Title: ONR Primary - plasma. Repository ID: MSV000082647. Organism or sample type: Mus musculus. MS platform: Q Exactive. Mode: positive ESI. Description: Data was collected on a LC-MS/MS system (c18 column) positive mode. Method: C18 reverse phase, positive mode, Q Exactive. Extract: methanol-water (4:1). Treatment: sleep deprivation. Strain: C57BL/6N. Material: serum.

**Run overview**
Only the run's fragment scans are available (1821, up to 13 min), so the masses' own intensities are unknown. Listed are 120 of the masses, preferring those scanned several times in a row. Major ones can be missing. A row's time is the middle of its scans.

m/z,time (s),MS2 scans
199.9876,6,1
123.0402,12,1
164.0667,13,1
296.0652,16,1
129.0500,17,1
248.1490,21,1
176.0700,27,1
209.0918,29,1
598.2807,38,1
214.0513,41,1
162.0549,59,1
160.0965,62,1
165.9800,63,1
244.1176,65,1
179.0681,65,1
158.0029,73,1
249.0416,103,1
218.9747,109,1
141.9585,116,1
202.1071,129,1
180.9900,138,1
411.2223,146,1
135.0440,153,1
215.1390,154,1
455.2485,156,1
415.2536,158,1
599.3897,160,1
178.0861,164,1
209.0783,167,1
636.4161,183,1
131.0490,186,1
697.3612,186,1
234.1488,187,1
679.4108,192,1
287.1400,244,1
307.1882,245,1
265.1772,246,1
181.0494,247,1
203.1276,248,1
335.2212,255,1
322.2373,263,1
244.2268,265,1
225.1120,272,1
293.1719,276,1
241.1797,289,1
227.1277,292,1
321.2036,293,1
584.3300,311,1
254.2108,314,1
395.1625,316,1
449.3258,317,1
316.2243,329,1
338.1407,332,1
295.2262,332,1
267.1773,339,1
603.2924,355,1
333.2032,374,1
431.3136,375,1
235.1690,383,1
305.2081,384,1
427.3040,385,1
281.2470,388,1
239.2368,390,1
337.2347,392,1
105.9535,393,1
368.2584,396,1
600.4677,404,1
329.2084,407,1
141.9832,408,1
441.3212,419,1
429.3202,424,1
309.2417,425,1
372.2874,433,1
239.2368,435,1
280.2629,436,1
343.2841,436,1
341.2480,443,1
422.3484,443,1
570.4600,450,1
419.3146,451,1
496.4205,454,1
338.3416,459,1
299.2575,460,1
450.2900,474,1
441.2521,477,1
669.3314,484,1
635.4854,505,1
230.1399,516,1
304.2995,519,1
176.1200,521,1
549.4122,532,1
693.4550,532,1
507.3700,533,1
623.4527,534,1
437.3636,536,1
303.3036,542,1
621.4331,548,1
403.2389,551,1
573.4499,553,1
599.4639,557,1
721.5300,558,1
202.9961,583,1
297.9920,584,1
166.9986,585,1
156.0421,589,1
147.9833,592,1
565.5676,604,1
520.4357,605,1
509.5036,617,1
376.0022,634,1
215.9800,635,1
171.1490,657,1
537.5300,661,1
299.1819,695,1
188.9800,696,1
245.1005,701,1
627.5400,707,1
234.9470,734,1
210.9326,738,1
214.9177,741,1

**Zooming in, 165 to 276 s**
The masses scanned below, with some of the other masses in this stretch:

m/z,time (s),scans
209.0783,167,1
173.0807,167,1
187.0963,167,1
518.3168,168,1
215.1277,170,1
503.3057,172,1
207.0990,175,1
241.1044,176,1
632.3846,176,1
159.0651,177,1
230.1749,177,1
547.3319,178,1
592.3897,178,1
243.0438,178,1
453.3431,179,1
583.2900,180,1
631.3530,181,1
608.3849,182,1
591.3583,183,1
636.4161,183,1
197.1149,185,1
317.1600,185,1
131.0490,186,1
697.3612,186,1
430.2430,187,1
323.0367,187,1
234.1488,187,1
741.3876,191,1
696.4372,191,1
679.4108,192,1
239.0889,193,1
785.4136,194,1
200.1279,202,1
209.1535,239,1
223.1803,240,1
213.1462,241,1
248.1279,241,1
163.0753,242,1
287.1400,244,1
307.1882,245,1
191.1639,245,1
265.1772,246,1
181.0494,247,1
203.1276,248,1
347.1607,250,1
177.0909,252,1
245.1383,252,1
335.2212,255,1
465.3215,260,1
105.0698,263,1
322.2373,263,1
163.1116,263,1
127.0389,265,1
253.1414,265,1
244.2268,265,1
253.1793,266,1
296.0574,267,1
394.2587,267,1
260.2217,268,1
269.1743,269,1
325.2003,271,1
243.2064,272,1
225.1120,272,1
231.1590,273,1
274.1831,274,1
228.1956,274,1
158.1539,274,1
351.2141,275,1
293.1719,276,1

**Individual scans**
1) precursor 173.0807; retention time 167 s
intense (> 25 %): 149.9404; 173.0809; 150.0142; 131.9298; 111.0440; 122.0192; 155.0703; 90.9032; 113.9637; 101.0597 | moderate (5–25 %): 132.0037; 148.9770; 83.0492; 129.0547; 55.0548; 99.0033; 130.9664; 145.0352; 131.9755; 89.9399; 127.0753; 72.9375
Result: Ion formula C8H13O4+; adduct and structure open. Possibly formed in the source. Much of the strong signal is not assigned to this ion.

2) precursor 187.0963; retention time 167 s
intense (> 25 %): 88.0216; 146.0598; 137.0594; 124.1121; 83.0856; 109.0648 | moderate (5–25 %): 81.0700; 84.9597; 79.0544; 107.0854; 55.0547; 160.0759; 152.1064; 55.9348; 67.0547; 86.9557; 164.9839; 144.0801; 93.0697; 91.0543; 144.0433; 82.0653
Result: Ion formula C9H15O4+; adduct and structure open. This scan alone may not settle the call. Much of the strong signal is not assigned to this ion.

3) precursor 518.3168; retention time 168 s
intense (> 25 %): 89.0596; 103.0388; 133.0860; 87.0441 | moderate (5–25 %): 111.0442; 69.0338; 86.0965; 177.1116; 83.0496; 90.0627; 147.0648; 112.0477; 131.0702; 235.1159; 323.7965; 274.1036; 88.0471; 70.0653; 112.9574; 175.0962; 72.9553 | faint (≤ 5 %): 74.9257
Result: C22H48NO12+; most likely C22H44O12 as [M+NH4]+. No structure assigned. Confidence 0.90.
Structure candidates for C22H44O12 [M+NH4]+, most likely first:
  CCOC(=O)COCCOCCOCCOCCOCCOCCOCCOCCOCCO (in silico), p=0.20
  COC(=O)CCOCCOCCOCCOCCOCCOCCOCCOCCOCCO, p=0.03
  not listed, p=0.77
Annotated peaks:
  69.0338 C4H5O+
  83.0496 C5H7O+
  87.0441 C4H7O2+
  89.0596 C4H9O2+
  103.0388 C4H7O3+
  111.0442 C6H7O2+
  131.0702 C6H11O3+
  133.0860 C6H13O3+
  147.0648 C6H11O4+
  175.0962 C8H15O4+
  177.1116 C8H17O4+

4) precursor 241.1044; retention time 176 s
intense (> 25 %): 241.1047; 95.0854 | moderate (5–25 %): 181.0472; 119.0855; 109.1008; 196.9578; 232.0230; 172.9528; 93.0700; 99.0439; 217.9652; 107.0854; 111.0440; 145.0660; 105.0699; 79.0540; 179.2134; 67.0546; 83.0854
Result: Fragments with one fitting formula: 109.1008 C8H13+, 105.0699 C8H9+, 99.0439 C5H7O2+, 95.0854 C7H11+, 83.0854 C6H11+, 79.0540 C6H7+, 67.0546 C5H7+. Formula: undetermined. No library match.

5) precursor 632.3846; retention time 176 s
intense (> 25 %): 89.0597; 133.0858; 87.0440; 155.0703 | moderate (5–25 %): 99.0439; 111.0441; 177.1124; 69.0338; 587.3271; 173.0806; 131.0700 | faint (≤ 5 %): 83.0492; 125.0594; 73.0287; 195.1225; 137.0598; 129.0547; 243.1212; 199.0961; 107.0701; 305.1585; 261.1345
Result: Best ion formula, uncertain: C28H58NO14+. Confidence 0.59.
Annotated peaks:
  69.0338 C4H5O+
  83.0492 C5H7O+
  87.0440 C4H7O2+
  89.0597 C4H9O2+
  99.0439 C5H7O2+
  111.0441 C6H7O2+
  131.0700 C6H11O3+
  133.0858 C6H13O3+
  155.0703 C8H11O3+
  173.0806 C8H13O4+
  177.1124 C8H17O4+
  587.3271 C26H51O14+

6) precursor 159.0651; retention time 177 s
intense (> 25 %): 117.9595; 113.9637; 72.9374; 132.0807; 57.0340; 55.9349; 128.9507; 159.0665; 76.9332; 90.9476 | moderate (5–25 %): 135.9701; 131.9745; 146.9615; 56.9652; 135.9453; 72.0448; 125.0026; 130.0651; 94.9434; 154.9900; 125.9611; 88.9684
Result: Best ion formula, uncertain: C7H11O4+. This spectrum alone may not be enough to confirm it. Much of the strong signal is not assigned to this ion.

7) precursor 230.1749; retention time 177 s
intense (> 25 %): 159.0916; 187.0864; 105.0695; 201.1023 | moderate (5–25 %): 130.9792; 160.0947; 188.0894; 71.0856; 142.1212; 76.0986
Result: Best ion formula, uncertain: C12H24NO3+. This scan alone may not settle the call.

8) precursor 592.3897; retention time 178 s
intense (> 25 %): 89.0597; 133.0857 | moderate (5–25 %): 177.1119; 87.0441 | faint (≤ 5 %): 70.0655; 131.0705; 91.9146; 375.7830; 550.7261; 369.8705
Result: C26H58NO13+; most likely C26H54O13 as [M+NH4]+. No structure assigned. Confidence 0.82. Class: Organooxygen compounds.
Structure candidates for C26H54O13 [M+NH4]+, most likely first:
  CCOCCOCCOCCOCCOCCOCCOCCOCCOCCOCCOCCOCCO, p=0.16
  OCCOCCOCCOCCOCCOCCCCOCCOCCOCCOCCOCCOCCO, p=0.09
  not listed, p=0.75
Annotated peaks:
  87.0441 C4H7O2+
  89.0597 C4H9O2+
  133.0857 C6H13O3+
  177.1119 C8H17O4+

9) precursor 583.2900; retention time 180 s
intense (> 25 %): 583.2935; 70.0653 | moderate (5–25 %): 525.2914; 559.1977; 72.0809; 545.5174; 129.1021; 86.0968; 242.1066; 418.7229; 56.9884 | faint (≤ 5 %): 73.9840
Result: Fragments with one fitting formula: 129.1021 C6H13N2O+, 86.0968 C5H12N+, 72.0809 C4H10N+, 70.0653 C4H8N+. Commonly read as 86.0968 (leucine or isoleucine immonium), 70.0653 (proline immonium), though other structures fit. Formula: undetermined. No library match.

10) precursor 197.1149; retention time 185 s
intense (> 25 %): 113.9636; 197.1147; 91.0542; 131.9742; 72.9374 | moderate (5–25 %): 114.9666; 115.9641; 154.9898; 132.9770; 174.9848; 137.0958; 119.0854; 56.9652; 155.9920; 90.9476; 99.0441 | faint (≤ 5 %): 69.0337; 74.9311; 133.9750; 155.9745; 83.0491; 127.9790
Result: Formula: undetermined. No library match.

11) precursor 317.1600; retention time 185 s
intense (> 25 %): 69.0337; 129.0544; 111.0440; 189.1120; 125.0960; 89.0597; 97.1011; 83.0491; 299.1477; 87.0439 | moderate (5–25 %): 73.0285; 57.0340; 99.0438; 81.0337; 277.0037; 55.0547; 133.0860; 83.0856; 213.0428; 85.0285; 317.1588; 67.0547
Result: C15H25O7+; most likely C15H24O7 as [M+H]+. No structure assigned. Confidence 0.72.
Structure candidates for C15H24O7 [M+H]+, most likely first:
  O=C(O)CCCCCCCC(=O)OC1COC2C(O)COC12 (in silico), p=0.16
  not listed, p=0.84
Annotated peaks:
  55.0547 C4H7+
  57.0340 C3H5O+
  67.0547 C5H7+
  69.0337 C4H5O+
  73.0285 C3H5O2+
  81.0337 C5H5O+
  83.0491 C5H7O+
  83.0856 C6H11+
  85.0285 C4H5O2+
  87.0439 C4H7O2+
  89.0597 C4H9O2+
  97.1011 C7H13+
  99.0438 C5H7O2+
  111.0440 C6H7O2+
  125.0960 C8H13O+
  129.0544 C6H9O3+
  133.0860 C6H13O3+
  189.1120 C9H17O4+
  299.1477 C15H23O6+
  317.1588 C15H25O7+ (precursor)

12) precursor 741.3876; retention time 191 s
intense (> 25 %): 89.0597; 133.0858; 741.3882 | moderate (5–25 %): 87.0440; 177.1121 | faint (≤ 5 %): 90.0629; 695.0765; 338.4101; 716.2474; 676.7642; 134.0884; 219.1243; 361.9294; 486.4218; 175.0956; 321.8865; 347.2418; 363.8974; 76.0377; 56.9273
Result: C32H62NaO17+; most likely C32H62O17 as [M+Na]+. No structure assigned. This ion alone may not settle the call. Confidence 0.79.
Annotated peaks:
  87.0440 C4H7O2+
  89.0597 C4H9O2+
  133.0858 C6H13O3+
  177.1121 C8H17O4+
  741.3882 C32H62NaO17+ (precursor)

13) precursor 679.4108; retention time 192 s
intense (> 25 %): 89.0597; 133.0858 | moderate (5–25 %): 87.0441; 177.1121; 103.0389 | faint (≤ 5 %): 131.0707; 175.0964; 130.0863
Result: [M+H]+ of C30H62O16, probably HO-PEG15-OH, OCCOCCOCCOCCOCCOCCOCCOCCOCCOCCOCCOCCOCCOCCOCCO. Confidence 0.86.
Structure candidates for C30H62O16 [M+H]+, most likely first:
  HO-PEG15-OH, OCCOCCOCCOCCOCCOCCOCCOCCOCCOCCOCCOCCOCCOCCOCCO, p=0.86
  not listed, p=0.14
Annotated peaks:
  87.0441 C4H7O2+
  89.0597 C4H9O2+
  103.0389 C4H7O3+
  133.0858 C6H13O3+
  177.1121 C8H17O4+

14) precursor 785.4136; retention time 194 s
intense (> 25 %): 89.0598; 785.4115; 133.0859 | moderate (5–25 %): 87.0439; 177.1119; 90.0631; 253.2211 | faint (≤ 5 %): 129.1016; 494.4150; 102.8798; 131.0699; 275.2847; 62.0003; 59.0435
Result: Fragments with one fitting formula: 133.0859 C6H13O3+, 89.0598 C4H9O2+, 87.0439 C4H7O2+. Commonly read as 133.0859 (polyethylene glycol unit), 89.0598 (polyethylene glycol unit), though other structures fit. Formula: undetermined. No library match.

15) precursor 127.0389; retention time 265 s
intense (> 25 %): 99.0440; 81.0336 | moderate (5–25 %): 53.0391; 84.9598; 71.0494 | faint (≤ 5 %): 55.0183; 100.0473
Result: Ion formula C6H7O3+; adduct and structure open. Confidence 1.00.
Annotated peaks:
  53.0391 C4H5+
  71.0494 C4H7O+
  81.0336 C5H5O+
  99.0440 C5H7O2+

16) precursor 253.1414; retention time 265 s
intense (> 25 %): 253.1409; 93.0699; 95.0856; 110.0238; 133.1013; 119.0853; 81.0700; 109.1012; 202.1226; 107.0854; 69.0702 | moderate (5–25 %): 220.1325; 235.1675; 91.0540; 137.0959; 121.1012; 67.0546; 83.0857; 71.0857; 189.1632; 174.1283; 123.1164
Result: Ion formula C12H22NaO4+; adduct and structure open. This ion alone may not settle the call. Confidence 0.91.
Annotated peaks:
  67.0546 C5H7+
  69.0702 C5H9+
  71.0857 C5H11+
  81.0700 C6H9+
  83.0857 C6H11+
  91.0540 C7H7+
  93.0699 C7H9+
  95.0856 C7H11+
  107.0854 C8H11+
  109.1012 C8H13+
  119.0853 C9H11+
  121.1012 C9H13+
  123.1164 C9H15+
  133.1013 C10H13+
  137.0959 C9H13O+
  253.1409 C12H22NaO4+ (precursor)

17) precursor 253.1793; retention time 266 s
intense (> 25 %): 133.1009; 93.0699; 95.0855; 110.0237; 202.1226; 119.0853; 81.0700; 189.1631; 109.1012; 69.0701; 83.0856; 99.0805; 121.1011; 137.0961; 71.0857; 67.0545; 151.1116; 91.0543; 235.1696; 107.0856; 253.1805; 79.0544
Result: Level 3: related to FA 18:3;O, with -C3H6 (-42.0470 Da). Likely C15H24O3, observed as [M+H]+. Treat the relationship as a lead only.
Annotated peaks:
  67.0545 C5H7+
  69.0701 C5H9+
  71.0857 C5H11+
  79.0544 C6H7+
  81.0700 C6H9+
  83.0856 C6H11+
  91.0543 C7H7+
  93.0699 C7H9+
  95.0855 C7H11+
  99.0805 C6H11O+
  107.0856 C8H11+
  109.1012 C8H13+
  119.0853 C9H11+
  121.1011 C9H13+
  133.1009 C10H13+
  137.0961 C9H13O+
  151.1116 C10H15O+
  235.1696 C15H23O2+
  253.1805 C15H25O3+ (precursor)

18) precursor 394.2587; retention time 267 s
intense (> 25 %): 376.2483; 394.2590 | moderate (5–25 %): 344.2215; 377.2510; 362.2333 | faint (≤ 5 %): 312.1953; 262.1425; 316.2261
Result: C22H36NO5+; most likely C22H35NO5 as [M+H]+. No structure assigned. Confidence 0.99.
Annotated peaks:
  344.2215 C21H30NO3+
  362.2333 C21H32NO4+
  376.2483 C22H34NO4+
  394.2590 C22H36NO5+ (precursor)

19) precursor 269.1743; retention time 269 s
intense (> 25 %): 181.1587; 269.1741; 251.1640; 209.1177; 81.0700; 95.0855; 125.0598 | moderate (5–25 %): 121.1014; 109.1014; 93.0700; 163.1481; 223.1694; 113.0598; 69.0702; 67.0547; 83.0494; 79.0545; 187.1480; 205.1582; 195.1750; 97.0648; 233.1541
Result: Ion formula C15H25O4+; adduct and structure open. Confidence 0.99.
Annotated peaks:
  67.0547 C5H7+
  69.0702 C5H9+
  79.0545 C6H7+
  81.0700 C6H9+
  83.0494 C5H7O+
  93.0700 C7H9+
  95.0855 C7H11+
  97.0648 C6H9O+
  109.1014 C8H13+
  113.0598 C6H9O2+
  121.1014 C9H13+
  125.0598 C7H9O2+
  163.1481 C12H19+
  181.1587 C12H21O+
  187.1480 C14H19+
  195.1750 C13H23O+
  205.1582 C14H21O+
  209.1177 C12H17O3+
  223.1694 C14H23O2+
  233.1541 C15H21O2+
  251.1640 C15H23O3+
  269.1741 C15H25O4+ (precursor)

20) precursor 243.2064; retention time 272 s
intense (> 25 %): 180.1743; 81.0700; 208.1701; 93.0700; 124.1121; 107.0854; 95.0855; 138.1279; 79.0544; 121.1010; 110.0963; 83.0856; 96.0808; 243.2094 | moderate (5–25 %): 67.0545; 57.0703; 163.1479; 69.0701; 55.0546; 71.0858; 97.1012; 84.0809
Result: C13H27N2O2+; most likely C13H23NO2 as [M+NH4]+. No structure assigned. Confidence 0.73.
Structure candidates for C13H23NO2 [M+NH4]+, most likely first:
  12-cyanododecanoic acid, N#CCCCCCCCCCCCC(=O)O, p=0.32
  not listed, p=0.68
Annotated peaks:
  55.0546 C4H7+
  57.0703 C4H9+
  67.0545 C5H7+
  69.0701 C5H9+
  71.0858 C5H11+
  79.0544 C6H7+
  81.0700 C6H9+
  83.0856 C6H11+
  84.0809 C5H10N+
  93.0700 C7H9+
  95.0855 C7H11+
  96.0808 C6H10N+
  97.1012 C7H13+
  107.0854 C8H11+
  110.0963 C7H12N+
  121.1010 C9H13+
  124.1121 C8H14N+
  138.1279 C9H16N+
  163.1479 C12H19+
  180.1743 C12H22N+
  208.1701 C13H22NO+
  243.2094 C13H27N2O2+ (precursor)

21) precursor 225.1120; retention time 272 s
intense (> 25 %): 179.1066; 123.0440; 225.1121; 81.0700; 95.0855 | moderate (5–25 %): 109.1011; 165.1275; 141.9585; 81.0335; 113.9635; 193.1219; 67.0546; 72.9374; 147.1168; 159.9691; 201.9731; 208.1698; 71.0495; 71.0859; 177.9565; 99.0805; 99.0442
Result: C12H17O4+; most likely C12H16O4 as [M+H]+. No structure assigned. Confidence 0.98.
Structure candidates for C12H16O4 [M+H]+, most likely first:
  Olivetolcarboxylic acid, CCCCCc1cc(O)cc(O)c1C(=O)O, p=0.12
  2-hydroxy-5-butoxyphenylacetic acid, CCCCOc1ccc(O)c(CC(=O)O)c1, p=0.09
  not listed, p=0.79
Annotated peaks:
  67.0546 C5H7+
  71.0495 C4H7O+
  71.0859 C5H11+
  81.0335 C5H5O+
  81.0700 C6H9+
  95.0855 C7H11+
  99.0442 C5H7O2+
  99.0805 C6H11O+
  109.1011 C8H13+
  123.0440 C7H7O2+
  147.1168 C11H15+
  179.1066 C11H15O2+
  225.1121 C12H17O4+ (precursor)

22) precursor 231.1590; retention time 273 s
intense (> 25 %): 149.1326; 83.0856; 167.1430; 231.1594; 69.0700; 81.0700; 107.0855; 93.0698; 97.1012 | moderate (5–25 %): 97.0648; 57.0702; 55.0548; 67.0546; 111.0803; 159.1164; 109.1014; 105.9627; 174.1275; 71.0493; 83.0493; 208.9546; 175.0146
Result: [M+H]+ of C12H22O4. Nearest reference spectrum Dodecanedioic acid, O=C(O)CCCCCCCCCCC(=O)O; the fit is partial, so an isomer is as likely. Chain isomers are possible.
Annotated peaks:
  55.0548 C4H7+
  57.0702 C4H9+
  67.0546 C5H7+
  69.0700 C5H9+
  71.0493 C4H7O+
  81.0700 C6H9+
  83.0493 C5H7O+
  83.0856 C6H11+
  93.0698 C7H9+
  97.0648 C6H9O+
  97.1012 C7H13+
  107.0855 C8H11+
  109.1014 C8H13+
  111.0803 C7H11O+
  149.1326 C11H17+
  159.1164 C12H15+
  167.1430 C11H19O+
  231.1594 C12H23O4+ (precursor)

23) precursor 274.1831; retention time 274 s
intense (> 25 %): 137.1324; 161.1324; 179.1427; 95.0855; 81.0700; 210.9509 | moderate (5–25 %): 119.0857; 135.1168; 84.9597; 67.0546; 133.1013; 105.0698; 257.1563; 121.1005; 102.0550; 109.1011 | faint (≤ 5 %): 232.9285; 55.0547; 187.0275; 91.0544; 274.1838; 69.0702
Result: Ion formula C14H28NO2S+; adduct and structure open. Confidence 0.96.
Annotated peaks:
  55.0547 C4H7+
  67.0546 C5H7+
  81.0700 C6H9+
  95.0855 C7H11+
  102.0550 C4H8NO2+
  105.0698 C8H9+
  109.1011 C8H13+
  119.0857 C9H11+
  121.1005 C9H13+
  133.1013 C10H13+
  135.1168 C10H15+
  137.1324 C10H17+
  161.1324 C12H17+
  179.1427 C12H19O+
  257.1563 C14H25O2S+
  274.1838 C14H28NO2S+ (precursor)

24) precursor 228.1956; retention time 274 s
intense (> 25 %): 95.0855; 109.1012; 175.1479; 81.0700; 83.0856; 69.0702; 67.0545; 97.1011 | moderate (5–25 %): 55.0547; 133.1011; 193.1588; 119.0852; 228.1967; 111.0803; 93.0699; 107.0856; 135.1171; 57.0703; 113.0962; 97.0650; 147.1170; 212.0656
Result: Ion formula C13H26NO2+; adduct and structure open. Confidence 1.00.
Annotated peaks:
  55.0547 C4H7+
  57.0703 C4H9+
  67.0545 C5H7+
  69.0702 C5H9+
  81.0700 C6H9+
  83.0856 C6H11+
  93.0699 C7H9+
  95.0855 C7H11+
  97.0650 C6H9O+
  97.1011 C7H13+
  107.0856 C8H11+
  109.1012 C8H13+
  111.0803 C7H11O+
  113.0962 C7H13O+
  119.0852 C9H11+
  133.1011 C10H13+
  135.1171 C10H15+
  147.1170 C11H15+
  175.1479 C13H19+
  193.1588 C13H21O+
  228.1967 C13H26NO2+ (precursor)

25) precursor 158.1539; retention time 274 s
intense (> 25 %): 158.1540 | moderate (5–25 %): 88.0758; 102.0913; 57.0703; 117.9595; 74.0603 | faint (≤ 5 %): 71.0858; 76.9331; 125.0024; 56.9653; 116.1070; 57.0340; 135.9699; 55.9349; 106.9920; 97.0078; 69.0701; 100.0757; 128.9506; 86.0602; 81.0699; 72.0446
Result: C9H20NO+; most likely C9H19NO as [M+H]+. No structure assigned. Confidence 0.94.
Annotated peaks:
  57.0340 C3H5O+
  57.0703 C4H9+
  69.0701 C5H9+
  71.0858 C5H11+
  74.0603 C3H8NO+
  88.0758 C4H10NO+
  100.0757 C5H10NO+
  102.0913 C5H12NO+
  116.1070 C6H14NO+
  158.1540 C9H20NO+ (precursor)

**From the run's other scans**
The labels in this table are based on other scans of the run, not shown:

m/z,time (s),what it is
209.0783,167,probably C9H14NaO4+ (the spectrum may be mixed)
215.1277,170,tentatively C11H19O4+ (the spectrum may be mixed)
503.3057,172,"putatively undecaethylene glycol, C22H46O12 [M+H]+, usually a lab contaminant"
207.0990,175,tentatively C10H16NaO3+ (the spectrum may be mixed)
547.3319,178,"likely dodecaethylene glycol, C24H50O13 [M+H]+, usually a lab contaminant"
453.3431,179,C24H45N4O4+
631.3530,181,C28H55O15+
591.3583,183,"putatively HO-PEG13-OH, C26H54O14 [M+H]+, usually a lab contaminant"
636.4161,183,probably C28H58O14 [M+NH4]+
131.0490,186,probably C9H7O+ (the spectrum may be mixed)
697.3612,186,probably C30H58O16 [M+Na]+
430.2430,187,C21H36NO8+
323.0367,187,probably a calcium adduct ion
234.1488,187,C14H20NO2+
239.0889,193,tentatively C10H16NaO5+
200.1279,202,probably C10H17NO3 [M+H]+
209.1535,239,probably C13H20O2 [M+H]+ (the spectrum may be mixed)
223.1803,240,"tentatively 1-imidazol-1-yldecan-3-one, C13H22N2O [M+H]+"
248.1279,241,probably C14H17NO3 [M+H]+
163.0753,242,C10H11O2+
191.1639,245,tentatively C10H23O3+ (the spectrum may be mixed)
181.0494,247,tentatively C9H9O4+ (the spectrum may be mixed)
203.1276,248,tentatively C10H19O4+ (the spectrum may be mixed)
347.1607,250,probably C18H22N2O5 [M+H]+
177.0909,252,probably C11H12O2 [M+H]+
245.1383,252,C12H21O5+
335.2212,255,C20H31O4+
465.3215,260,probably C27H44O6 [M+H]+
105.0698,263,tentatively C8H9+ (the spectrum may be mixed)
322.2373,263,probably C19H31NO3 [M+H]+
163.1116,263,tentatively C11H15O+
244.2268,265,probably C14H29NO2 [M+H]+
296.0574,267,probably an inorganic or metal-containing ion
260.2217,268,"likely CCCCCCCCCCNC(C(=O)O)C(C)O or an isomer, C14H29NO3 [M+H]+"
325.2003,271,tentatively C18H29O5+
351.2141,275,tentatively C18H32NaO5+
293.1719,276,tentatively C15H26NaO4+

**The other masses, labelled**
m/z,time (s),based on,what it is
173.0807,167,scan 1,probably C8H13O4+ (the spectrum may be mixed)
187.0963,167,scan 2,probably C9H15O4+ (the spectrum may be mixed)
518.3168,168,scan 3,probably C22H44O12 [M+NH4]+
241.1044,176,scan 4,no label
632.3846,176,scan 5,tentatively C28H58NO14+
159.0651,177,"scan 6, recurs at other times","tentatively C7H11O4+ (the spectrum may be mixed) (perhaps background, or a peak's tail)"
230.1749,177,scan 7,tentatively C12H24NO3+
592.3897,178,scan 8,probably C26H54O13 [M+NH4]+
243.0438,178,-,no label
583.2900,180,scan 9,no label
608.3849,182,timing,"probably [M+NH4]+ of the molecule that gives 591.3583 (putatively HO-PEG13-OH), usually a lab contaminant"
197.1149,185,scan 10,no label
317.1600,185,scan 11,probably C15H24O7 [M+H]+
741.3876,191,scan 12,probably C32H62O17 [M+Na]+
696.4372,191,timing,"probably [M+NH4]+ of the molecule that gives 679.4108 (likely HO-PEG15-OH), usually a lab contaminant"
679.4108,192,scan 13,"likely HO-PEG15-OH, C30H62O16 [M+H]+, usually a lab contaminant"
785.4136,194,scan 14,no label
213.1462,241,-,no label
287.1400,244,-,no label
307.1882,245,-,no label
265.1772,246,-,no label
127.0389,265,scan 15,C6H7O3+
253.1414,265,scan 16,probably C12H22NaO4+
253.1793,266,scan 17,probably C15H24O3 [M+H]+
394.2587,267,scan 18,probably C22H35NO5 [M+H]+
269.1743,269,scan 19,C15H25O4+
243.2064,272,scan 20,probably C13H23NO2 [M+NH4]+
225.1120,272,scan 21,probably C12H16O4 [M+H]+
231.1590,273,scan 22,"tentatively Dodecanedioic acid or an isomer, C12H22O4 [M+H]+"
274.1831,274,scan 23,C14H28NO2S+
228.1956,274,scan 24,C13H26NO2+
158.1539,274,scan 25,probably C9H19NO [M+H]+

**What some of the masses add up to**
- At 183 s, 2 masses probably come from one molecule, putatively HO-PEG13-OH (C26H54O14), usually a lab contaminant: 591.3583 [M+H]+ and 608.3849 [M+NH4]+.
- At 192 s, 2 masses probably come from one molecule, likely HO-PEG15-OH (C30H62O16), usually a lab contaminant: 679.4108 [M+H]+ and 696.4372 [M+NH4]+.